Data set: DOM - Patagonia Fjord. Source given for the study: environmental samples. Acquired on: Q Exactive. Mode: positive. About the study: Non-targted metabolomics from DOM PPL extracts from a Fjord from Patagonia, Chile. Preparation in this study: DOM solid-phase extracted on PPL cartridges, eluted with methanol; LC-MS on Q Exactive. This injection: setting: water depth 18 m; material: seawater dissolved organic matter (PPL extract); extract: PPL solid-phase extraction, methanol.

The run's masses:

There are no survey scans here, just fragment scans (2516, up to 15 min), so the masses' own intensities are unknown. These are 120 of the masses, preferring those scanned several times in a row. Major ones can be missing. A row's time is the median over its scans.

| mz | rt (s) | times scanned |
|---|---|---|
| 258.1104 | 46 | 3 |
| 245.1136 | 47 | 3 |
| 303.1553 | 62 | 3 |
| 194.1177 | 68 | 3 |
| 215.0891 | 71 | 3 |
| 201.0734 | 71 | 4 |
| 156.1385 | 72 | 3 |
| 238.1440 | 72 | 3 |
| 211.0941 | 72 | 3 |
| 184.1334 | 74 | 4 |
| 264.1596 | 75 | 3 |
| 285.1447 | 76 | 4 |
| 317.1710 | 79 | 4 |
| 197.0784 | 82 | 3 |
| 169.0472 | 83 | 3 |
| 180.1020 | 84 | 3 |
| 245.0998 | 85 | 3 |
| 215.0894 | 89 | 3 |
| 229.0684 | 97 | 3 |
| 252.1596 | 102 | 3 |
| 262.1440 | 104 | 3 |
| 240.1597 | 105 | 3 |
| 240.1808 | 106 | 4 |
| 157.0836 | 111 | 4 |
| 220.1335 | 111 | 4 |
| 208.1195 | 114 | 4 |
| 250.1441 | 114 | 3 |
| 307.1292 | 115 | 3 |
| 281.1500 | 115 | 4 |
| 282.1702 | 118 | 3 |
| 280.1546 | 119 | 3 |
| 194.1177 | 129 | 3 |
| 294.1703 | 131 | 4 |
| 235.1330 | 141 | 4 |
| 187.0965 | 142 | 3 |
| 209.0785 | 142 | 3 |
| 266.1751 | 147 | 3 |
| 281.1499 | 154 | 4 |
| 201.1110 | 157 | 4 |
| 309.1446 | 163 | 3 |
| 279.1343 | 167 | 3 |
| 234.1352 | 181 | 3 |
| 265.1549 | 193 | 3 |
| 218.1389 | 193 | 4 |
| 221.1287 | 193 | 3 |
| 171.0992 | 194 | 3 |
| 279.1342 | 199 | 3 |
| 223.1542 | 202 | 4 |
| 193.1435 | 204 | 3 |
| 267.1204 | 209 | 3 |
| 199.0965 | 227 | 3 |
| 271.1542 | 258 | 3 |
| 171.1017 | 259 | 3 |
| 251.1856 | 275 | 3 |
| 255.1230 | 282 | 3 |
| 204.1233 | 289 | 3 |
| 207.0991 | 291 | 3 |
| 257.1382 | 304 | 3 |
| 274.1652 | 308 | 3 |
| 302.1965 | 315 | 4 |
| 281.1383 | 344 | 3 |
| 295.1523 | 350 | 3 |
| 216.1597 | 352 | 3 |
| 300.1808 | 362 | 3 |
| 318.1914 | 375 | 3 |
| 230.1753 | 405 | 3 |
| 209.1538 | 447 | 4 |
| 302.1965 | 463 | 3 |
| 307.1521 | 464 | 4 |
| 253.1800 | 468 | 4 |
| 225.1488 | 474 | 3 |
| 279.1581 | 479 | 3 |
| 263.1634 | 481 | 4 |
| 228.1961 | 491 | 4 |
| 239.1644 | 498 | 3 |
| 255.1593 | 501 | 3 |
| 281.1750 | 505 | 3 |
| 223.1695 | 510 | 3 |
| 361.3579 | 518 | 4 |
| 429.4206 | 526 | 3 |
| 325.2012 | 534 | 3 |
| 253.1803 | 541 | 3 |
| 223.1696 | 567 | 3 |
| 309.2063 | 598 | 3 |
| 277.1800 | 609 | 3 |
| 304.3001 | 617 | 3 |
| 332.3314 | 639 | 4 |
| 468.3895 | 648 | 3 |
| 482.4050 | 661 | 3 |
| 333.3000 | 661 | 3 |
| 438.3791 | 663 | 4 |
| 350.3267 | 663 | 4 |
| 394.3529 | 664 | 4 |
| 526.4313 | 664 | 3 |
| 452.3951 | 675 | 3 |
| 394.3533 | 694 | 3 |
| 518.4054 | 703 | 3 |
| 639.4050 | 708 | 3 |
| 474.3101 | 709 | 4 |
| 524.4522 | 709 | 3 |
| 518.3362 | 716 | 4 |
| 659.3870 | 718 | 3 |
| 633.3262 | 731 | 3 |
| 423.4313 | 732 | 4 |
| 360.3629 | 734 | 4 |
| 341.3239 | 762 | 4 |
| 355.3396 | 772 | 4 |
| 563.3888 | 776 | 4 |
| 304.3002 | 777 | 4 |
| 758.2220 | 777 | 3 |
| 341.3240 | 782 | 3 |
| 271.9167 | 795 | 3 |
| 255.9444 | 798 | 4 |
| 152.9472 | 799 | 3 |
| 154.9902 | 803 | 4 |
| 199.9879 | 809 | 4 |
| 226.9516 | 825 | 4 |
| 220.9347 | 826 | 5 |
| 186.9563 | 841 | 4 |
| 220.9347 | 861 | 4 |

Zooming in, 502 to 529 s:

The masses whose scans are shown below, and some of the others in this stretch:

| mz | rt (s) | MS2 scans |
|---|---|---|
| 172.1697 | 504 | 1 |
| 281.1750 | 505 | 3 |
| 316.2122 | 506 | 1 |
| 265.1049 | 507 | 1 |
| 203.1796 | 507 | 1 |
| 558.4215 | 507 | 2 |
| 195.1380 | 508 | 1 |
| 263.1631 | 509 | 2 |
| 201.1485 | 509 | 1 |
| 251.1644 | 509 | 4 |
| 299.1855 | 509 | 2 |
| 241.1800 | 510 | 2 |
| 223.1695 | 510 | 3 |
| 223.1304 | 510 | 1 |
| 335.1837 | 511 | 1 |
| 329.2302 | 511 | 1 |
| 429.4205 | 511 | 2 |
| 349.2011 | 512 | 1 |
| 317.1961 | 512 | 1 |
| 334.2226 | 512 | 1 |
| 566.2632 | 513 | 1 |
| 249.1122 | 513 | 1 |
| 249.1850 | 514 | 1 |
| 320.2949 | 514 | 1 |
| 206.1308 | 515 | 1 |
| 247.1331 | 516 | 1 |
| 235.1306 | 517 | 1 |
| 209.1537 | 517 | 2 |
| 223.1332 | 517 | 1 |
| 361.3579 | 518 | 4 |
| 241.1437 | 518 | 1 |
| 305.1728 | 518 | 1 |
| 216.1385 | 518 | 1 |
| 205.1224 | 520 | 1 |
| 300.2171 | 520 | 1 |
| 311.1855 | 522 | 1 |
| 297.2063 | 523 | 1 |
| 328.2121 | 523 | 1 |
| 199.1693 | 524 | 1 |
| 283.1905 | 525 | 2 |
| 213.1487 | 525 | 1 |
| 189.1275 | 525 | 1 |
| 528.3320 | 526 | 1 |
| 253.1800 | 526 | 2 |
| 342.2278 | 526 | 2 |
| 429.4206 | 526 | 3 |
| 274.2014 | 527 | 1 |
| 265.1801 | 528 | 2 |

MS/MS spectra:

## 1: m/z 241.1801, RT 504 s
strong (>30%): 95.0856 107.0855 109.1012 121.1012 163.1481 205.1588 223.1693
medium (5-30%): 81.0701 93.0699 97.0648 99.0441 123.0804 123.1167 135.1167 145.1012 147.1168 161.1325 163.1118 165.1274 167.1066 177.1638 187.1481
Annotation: Assigned ions: 163.1481 C12H19+, 109.1012 C8H13+. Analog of 7-methylidene-10-oxo-4-propan-2-ylundec-5-enoic acid (C=C(C=CC(CCC(=O)O)C(C)C)CCC(C)=O); mass difference -12.0000, -C. Formula C14H24O3, [M+H]+. The link is tentative.

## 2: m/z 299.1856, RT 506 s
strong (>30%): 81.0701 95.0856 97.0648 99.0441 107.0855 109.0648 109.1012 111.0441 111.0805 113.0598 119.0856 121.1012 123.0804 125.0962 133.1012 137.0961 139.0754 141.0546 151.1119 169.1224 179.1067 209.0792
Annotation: Assigned ions: 179.1067 C11H15O2+, 137.0961 C9H13O+. Ion C16H27O5+, likely [M+H]+ of C16H26O5; structure open.
Possible structures for C16H26O5 [M+H]+ (probability):
  Artemether, COC1OC2OC3(C)CCC4C(C)CCC(C1C)C24OO3 (44%)
  CC(=O)OC1C(C)(C)C(=O)C(C)(C)C(=O)C1(O)CC(C)C (4%)
  none of these (52%)

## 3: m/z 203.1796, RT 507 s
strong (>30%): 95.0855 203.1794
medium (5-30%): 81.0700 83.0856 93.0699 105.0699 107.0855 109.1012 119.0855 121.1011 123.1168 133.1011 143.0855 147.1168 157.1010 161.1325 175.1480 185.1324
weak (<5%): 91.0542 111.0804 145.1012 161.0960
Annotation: Peaks explained: 147.1168 C11H15+, 95.0855 C7H11+. Ion formula C15H23+; adduct and structure open.

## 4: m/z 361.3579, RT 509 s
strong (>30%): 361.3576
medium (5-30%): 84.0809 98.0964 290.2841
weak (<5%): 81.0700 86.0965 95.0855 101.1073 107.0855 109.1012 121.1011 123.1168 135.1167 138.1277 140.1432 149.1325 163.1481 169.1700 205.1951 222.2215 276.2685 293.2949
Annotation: Losses from the precursor: C5H8 to 293.2949. Fragments: 290.2841 C20H36N+, 98.0964 C6H12N+, 84.0809 C5H10N+. Ion C24H45N2+, likely [M+H]+ of C24H44N2; structure open.

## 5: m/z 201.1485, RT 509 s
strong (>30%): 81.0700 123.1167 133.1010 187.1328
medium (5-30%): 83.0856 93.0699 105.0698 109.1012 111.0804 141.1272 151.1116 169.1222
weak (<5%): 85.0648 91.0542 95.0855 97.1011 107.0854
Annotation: Fragments: 187.1328 C10H19O3+, 123.1167 C9H15+, 81.0700 C6H9+. Ion formula C11H21O3+; adduct and structure open.

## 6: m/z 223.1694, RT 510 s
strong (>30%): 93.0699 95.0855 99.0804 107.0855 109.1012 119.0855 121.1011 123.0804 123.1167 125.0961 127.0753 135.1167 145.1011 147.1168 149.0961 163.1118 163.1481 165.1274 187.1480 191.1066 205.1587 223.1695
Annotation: Appears at about the same time as scan 1, and together they fit one molecule, C14H24O3, as [M+H]+ there and [M+H-H2O]+ here. That would make the ion C14H23O2+.

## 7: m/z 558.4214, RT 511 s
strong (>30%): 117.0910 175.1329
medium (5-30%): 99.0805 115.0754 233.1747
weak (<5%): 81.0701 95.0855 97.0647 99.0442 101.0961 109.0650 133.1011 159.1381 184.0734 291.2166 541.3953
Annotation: Fragments: 233.1747 C12H25O4+, 175.1329 C9H19O3+, 117.0910 C6H13O2+, 115.0754 C6H11O2+, 101.0961 C6H13O+, 99.0805 C6H11O+. [M+NH4]+ of C27H56O10; best candidate, uncertain: PPG (9), CC(O)COC(C)COC(C)COC(C)COC(C)COC(C)COC(C)COC(C)COC(C)CO.
Possible structures for C27H56O10 [M+NH4]+ (probability):
  PPG (9), CC(O)COC(C)COC(C)COC(C)COC(C)COC(C)COC(C)COC(C)COC(C)CO (66%)
  none of these (34%)

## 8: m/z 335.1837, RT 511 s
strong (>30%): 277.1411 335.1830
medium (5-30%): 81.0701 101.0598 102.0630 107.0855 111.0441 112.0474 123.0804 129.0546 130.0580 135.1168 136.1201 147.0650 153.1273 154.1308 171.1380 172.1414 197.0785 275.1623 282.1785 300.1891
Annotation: Losses from the precursor: C2H4O2 to 275.1623. Ion C17H28NaO5+, likely [M+Na]+ of C17H28O5; structure open. This scan alone may not settle the call.

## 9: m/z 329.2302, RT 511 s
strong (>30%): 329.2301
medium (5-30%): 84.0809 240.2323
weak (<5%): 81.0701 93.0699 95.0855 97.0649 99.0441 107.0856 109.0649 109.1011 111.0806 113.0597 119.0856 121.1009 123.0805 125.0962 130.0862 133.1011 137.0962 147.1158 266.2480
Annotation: Small ions: 109.1011 C8H13+, 109.0649 C7H9O+, 97.0649 C6H9O+, 95.0855 C7H11+, 84.0809 C5H10N+. Commonly read as 84.0809 (lysine or pipecolate immonium), though other structures fit.

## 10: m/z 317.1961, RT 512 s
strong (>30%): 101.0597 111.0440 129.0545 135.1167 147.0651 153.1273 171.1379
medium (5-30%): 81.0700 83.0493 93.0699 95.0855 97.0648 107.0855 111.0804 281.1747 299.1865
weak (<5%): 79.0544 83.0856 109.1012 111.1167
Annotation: Assigned ions: 153.1273 C10H17O+, 129.0545 C6H9O3+, 111.0440 C6H7O2+, 101.0597 C5H9O2+. Ion C16H29O6+, likely [M+H]+ of C16H28O6; structure open.

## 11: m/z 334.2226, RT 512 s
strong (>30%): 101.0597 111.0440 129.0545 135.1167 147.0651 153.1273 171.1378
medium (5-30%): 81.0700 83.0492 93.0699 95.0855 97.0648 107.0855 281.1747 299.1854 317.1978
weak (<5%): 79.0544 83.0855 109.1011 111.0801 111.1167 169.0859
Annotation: Elutes with scan 10, and together they fit one molecule, C16H28O6, as [M+H]+ there and [M+NH4]+ here. The ion is then C16H32NO6+.
Possible structures for C16H28O6 [M+NH4]+ (probability):
  O=C(O)CCCCCCCCCOC(=O)CCCCC(=O)O (in silico) (17%)
  none of these (83%)

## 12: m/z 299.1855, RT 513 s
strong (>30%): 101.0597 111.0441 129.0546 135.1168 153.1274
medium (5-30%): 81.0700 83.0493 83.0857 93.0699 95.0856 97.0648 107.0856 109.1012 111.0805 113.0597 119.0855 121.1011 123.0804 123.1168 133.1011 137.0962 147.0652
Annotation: Comes out with scan 10, and the two masses fit one molecule, C16H28O6, as [M+H]+ there and [M+H-H2O]+ here. So this ion is probably C16H27O5+.

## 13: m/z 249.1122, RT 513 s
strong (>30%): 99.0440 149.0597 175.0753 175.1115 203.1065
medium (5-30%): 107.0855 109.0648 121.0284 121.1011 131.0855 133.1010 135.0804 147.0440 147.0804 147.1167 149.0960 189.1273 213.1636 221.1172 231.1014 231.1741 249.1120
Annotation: Peaks explained: 175.0753 C11H11O2+, 149.0597 C9H9O2+. Ion formula C14H17O4+; adduct and structure open.

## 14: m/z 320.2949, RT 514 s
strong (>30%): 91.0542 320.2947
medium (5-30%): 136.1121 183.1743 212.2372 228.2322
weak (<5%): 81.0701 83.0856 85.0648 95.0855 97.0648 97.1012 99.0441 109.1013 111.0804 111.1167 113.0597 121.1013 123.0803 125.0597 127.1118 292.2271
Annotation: Fragments: 228.2322 C14H30NO+, 212.2372 C14H30N+, 183.1743 C12H23O+, 136.1121 C9H14N+, 97.1012 C7H13+, 91.0542 C7H7+. Ion formula C21H38NO+; adduct and structure open. Class: Benzene and substituted derivatives.

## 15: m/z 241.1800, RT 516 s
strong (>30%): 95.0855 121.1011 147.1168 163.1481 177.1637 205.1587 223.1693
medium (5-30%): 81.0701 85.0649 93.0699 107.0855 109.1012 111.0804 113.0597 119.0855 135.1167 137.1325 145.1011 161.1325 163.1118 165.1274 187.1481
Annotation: Assigned ions: 223.1693 C14H23O2+, 205.1587 C14H21O+, 177.1637 C13H21+, 163.1481 C12H19+. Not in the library, but it fragments like FA 18:2;O offset by -56.0626 = -C4H8. So [M+H]+ of C14H24O3. Probably C4H8 fewer (shorter chain); the site is not known. The link is tentative.

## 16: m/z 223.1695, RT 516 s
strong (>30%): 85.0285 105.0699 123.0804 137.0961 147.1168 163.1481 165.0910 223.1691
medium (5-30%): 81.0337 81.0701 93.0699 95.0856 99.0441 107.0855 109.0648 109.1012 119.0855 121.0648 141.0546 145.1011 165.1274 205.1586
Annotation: Elutes with scan 1, and the two masses fit one molecule, C14H24O3, as [M+H]+ there and [M+H-H2O]+ here. So this ion is probably C14H23O2+.

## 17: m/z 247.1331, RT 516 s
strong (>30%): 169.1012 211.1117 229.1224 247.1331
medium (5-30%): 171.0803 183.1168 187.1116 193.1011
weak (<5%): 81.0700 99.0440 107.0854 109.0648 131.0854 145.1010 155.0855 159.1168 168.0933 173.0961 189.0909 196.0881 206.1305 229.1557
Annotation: Assigned ions: 211.1117 C15H15O+, 169.1012 C13H13+. Ion formula C15H19O3+; adduct and structure open.

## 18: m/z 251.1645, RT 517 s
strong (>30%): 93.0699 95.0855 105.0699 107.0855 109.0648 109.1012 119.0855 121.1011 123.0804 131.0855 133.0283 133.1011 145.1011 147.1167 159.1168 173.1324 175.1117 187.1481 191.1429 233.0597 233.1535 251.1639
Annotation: Ion C15H23O3+, likely [M+H]+ of C15H22O3; structure open.

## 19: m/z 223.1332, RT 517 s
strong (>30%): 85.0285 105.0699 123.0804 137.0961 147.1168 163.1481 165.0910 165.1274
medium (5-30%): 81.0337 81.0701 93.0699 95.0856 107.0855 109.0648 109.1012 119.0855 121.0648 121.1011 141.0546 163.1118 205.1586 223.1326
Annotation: Fragments: 165.0910 C10H13O2+, 147.1168 C11H15+, 137.0961 C9H13O+, 85.0285 C4H5O2+. Ion formula C13H19O3+; adduct and structure open.

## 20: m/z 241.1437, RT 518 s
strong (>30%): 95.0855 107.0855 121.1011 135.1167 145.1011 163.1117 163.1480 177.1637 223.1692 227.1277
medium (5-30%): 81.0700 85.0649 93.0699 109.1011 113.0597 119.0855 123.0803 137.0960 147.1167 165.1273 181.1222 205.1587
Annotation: Fragments: 227.1277 C12H19O4+, 163.1117 C11H15O+, 135.1167 C10H15+, 95.0855 C7H11+. Ion C13H21O4+, likely [M+H]+ of C13H20O4; structure open.

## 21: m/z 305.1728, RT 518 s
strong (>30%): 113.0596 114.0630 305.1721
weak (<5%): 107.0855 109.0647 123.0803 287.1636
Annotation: Ion formula C16H26NaO4+; adduct and structure open. Another ion of the same compound would help confirm this.

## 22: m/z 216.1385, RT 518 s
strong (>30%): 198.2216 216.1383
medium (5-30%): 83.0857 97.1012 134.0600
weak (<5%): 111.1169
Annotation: Fragment formulas: 134.0600 C8H8NO+, 83.0857 C6H11+. Ion C14H18NO+, likely [M+H]+ of C14H17NO; structure open. Some main peaks are unassigned, so the spectrum may be mixed.

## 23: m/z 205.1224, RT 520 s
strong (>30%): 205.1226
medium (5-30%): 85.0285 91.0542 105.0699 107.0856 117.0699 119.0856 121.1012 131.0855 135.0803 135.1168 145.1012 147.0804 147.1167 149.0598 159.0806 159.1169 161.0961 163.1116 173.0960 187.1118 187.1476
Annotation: Assigned ions: 187.1118 C13H15O+, 161.0961 C11H13O+, 159.1169 C12H15+, 159.0806 C11H11O+, 149.0598 C9H9O2+, 145.1012 C11H13+. Ion formula C13H17O2+; adduct and structure open.

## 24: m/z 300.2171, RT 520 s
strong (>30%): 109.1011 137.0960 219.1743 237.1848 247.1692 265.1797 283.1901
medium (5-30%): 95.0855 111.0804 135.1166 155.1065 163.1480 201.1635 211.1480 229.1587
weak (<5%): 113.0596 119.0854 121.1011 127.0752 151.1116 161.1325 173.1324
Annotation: Fragments: 265.1797 C16H25O3+, 247.1692 C16H23O2+, 237.1848 C15H25O2+, 219.1743 C15H23O+. Ion C16H30NO4+, likely [M+NH4]+ of C16H26O4; structure open.

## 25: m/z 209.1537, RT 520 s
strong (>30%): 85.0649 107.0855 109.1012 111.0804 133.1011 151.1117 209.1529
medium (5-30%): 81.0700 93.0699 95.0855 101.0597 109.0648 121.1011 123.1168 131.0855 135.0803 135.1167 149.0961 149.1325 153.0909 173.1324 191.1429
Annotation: Fragments: 151.1117 C10H15O+, 111.0804 C7H11O+, 109.1012 C8H13+, 107.0855 C8H11+, 93.0699 C7H9+, 85.0649 C5H9O+. Ion formula C13H21O2+; adduct and structure open.

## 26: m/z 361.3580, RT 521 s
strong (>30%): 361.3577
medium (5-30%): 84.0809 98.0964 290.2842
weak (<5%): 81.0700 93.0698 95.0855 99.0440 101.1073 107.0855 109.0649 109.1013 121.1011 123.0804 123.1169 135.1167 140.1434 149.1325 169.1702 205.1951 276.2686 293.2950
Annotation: Losses from the precursor: C5H8 to 293.2950. Fragment formulas: 293.2950 C19H37N2+, 290.2842 C20H36N+, 149.1325 C11H17+, 109.1013 C8H13+, 98.0964 C6H12N+, 84.0809 C5H10N+. Ion C24H45N2+, likely [M+H]+ of C24H44N2; structure open.

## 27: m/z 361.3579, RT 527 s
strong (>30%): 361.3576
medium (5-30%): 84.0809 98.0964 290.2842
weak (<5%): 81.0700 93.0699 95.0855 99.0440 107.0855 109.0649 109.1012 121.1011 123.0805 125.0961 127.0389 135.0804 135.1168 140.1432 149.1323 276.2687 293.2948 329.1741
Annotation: Losses from the precursor: C5H8 to 293.2948. Ion C24H45N2+, likely [M+H]+ of C24H44N2; structure open.

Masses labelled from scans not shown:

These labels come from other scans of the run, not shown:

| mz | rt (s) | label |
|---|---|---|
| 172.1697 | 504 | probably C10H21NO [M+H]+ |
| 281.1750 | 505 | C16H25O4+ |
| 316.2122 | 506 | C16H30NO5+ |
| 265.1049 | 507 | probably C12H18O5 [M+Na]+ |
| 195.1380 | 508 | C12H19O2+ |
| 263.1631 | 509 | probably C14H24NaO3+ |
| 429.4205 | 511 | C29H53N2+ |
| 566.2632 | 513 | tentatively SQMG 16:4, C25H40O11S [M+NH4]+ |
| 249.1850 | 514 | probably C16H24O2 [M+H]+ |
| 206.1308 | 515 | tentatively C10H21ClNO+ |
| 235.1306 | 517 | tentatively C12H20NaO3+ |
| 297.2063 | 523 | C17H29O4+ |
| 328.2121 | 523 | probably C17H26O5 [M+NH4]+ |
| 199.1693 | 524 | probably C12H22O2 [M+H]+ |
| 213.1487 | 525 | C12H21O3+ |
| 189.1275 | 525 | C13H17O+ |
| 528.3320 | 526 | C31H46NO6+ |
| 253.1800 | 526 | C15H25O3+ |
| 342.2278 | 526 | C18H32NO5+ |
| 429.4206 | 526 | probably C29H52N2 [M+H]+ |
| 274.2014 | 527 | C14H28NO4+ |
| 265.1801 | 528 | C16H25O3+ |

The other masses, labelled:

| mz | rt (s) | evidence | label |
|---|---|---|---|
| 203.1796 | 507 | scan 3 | C15H23+ |
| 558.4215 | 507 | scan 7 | tentatively PPG (9), C27H56O10 [M+NH4]+, usually a lab contaminant |
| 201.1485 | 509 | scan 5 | C11H21O3+ |
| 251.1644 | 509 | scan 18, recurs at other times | probably C15H22O3 [M+H]+ (perhaps background, or a peak's tail) |
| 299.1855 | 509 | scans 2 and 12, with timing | probably [M+H-H2O]+ of the molecule that gives 317.1961 (C16H28O6) |
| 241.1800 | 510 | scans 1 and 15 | probably C14H24O3 [M+H]+ |
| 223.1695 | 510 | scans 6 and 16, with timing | probably [M+H-H2O]+ of the molecule that gives 241.1800 (C14H24O3) |
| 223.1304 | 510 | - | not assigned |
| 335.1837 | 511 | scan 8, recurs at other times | probably C17H28O5 [M+Na]+ (perhaps background, or a peak's tail) |
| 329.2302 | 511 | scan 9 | not assigned |
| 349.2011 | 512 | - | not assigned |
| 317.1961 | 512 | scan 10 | probably C16H28O6 [M+H]+ |
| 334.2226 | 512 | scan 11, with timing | probably [M+NH4]+ of the molecule that gives 317.1961 (C16H28O6) |
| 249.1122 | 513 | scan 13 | C14H17O4+ |
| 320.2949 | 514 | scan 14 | C21H38NO+ |
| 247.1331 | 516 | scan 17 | C15H19O3+ |
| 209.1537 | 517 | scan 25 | C13H21O2+ |
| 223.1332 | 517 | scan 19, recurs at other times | C13H19O3+ (perhaps background, or a peak's tail) |
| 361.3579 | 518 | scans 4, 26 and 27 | probably C24H44N2 [M+H]+ |
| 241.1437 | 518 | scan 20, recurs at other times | probably C13H20O4 [M+H]+ (perhaps background, or a peak's tail) |
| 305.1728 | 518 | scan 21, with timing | probably [M+Na]+ of the molecule that gives 300.2171 (C16H26O4) |
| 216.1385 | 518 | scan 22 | probably C14H17NO [M+H]+ (the spectrum may be mixed) |
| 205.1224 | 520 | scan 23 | C13H17O2+ |
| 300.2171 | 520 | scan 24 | probably C16H26O4 [M+NH4]+ |
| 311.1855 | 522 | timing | probably [M+H]+ of the molecule that gives 328.2121 (C17H26O5) |
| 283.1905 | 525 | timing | probably [M+H]+ of the molecule that gives 300.2171 (C16H26O4) |

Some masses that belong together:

- At 510 s, 2 masses probably come from one molecule, C14H24O3: 241.1800 [M+H]+ and 223.1695 [M+H-H2O]+.
- At 512 s, 3 masses probably come from one molecule, C16H28O6: 317.1961 [M+H]+, 334.2226 [M+NH4]+ and 299.1855 [M+H-H2O]+.
- At 520 s, 3 masses probably come from one molecule, C16H26O4: 300.2171 [M+NH4]+, 283.1905 [M+H]+ and 305.1728 [M+Na]+.
- At 523 s, 2 masses probably come from one molecule, C17H26O5: 328.2121 [M+NH4]+ and 311.1855 [M+H]+.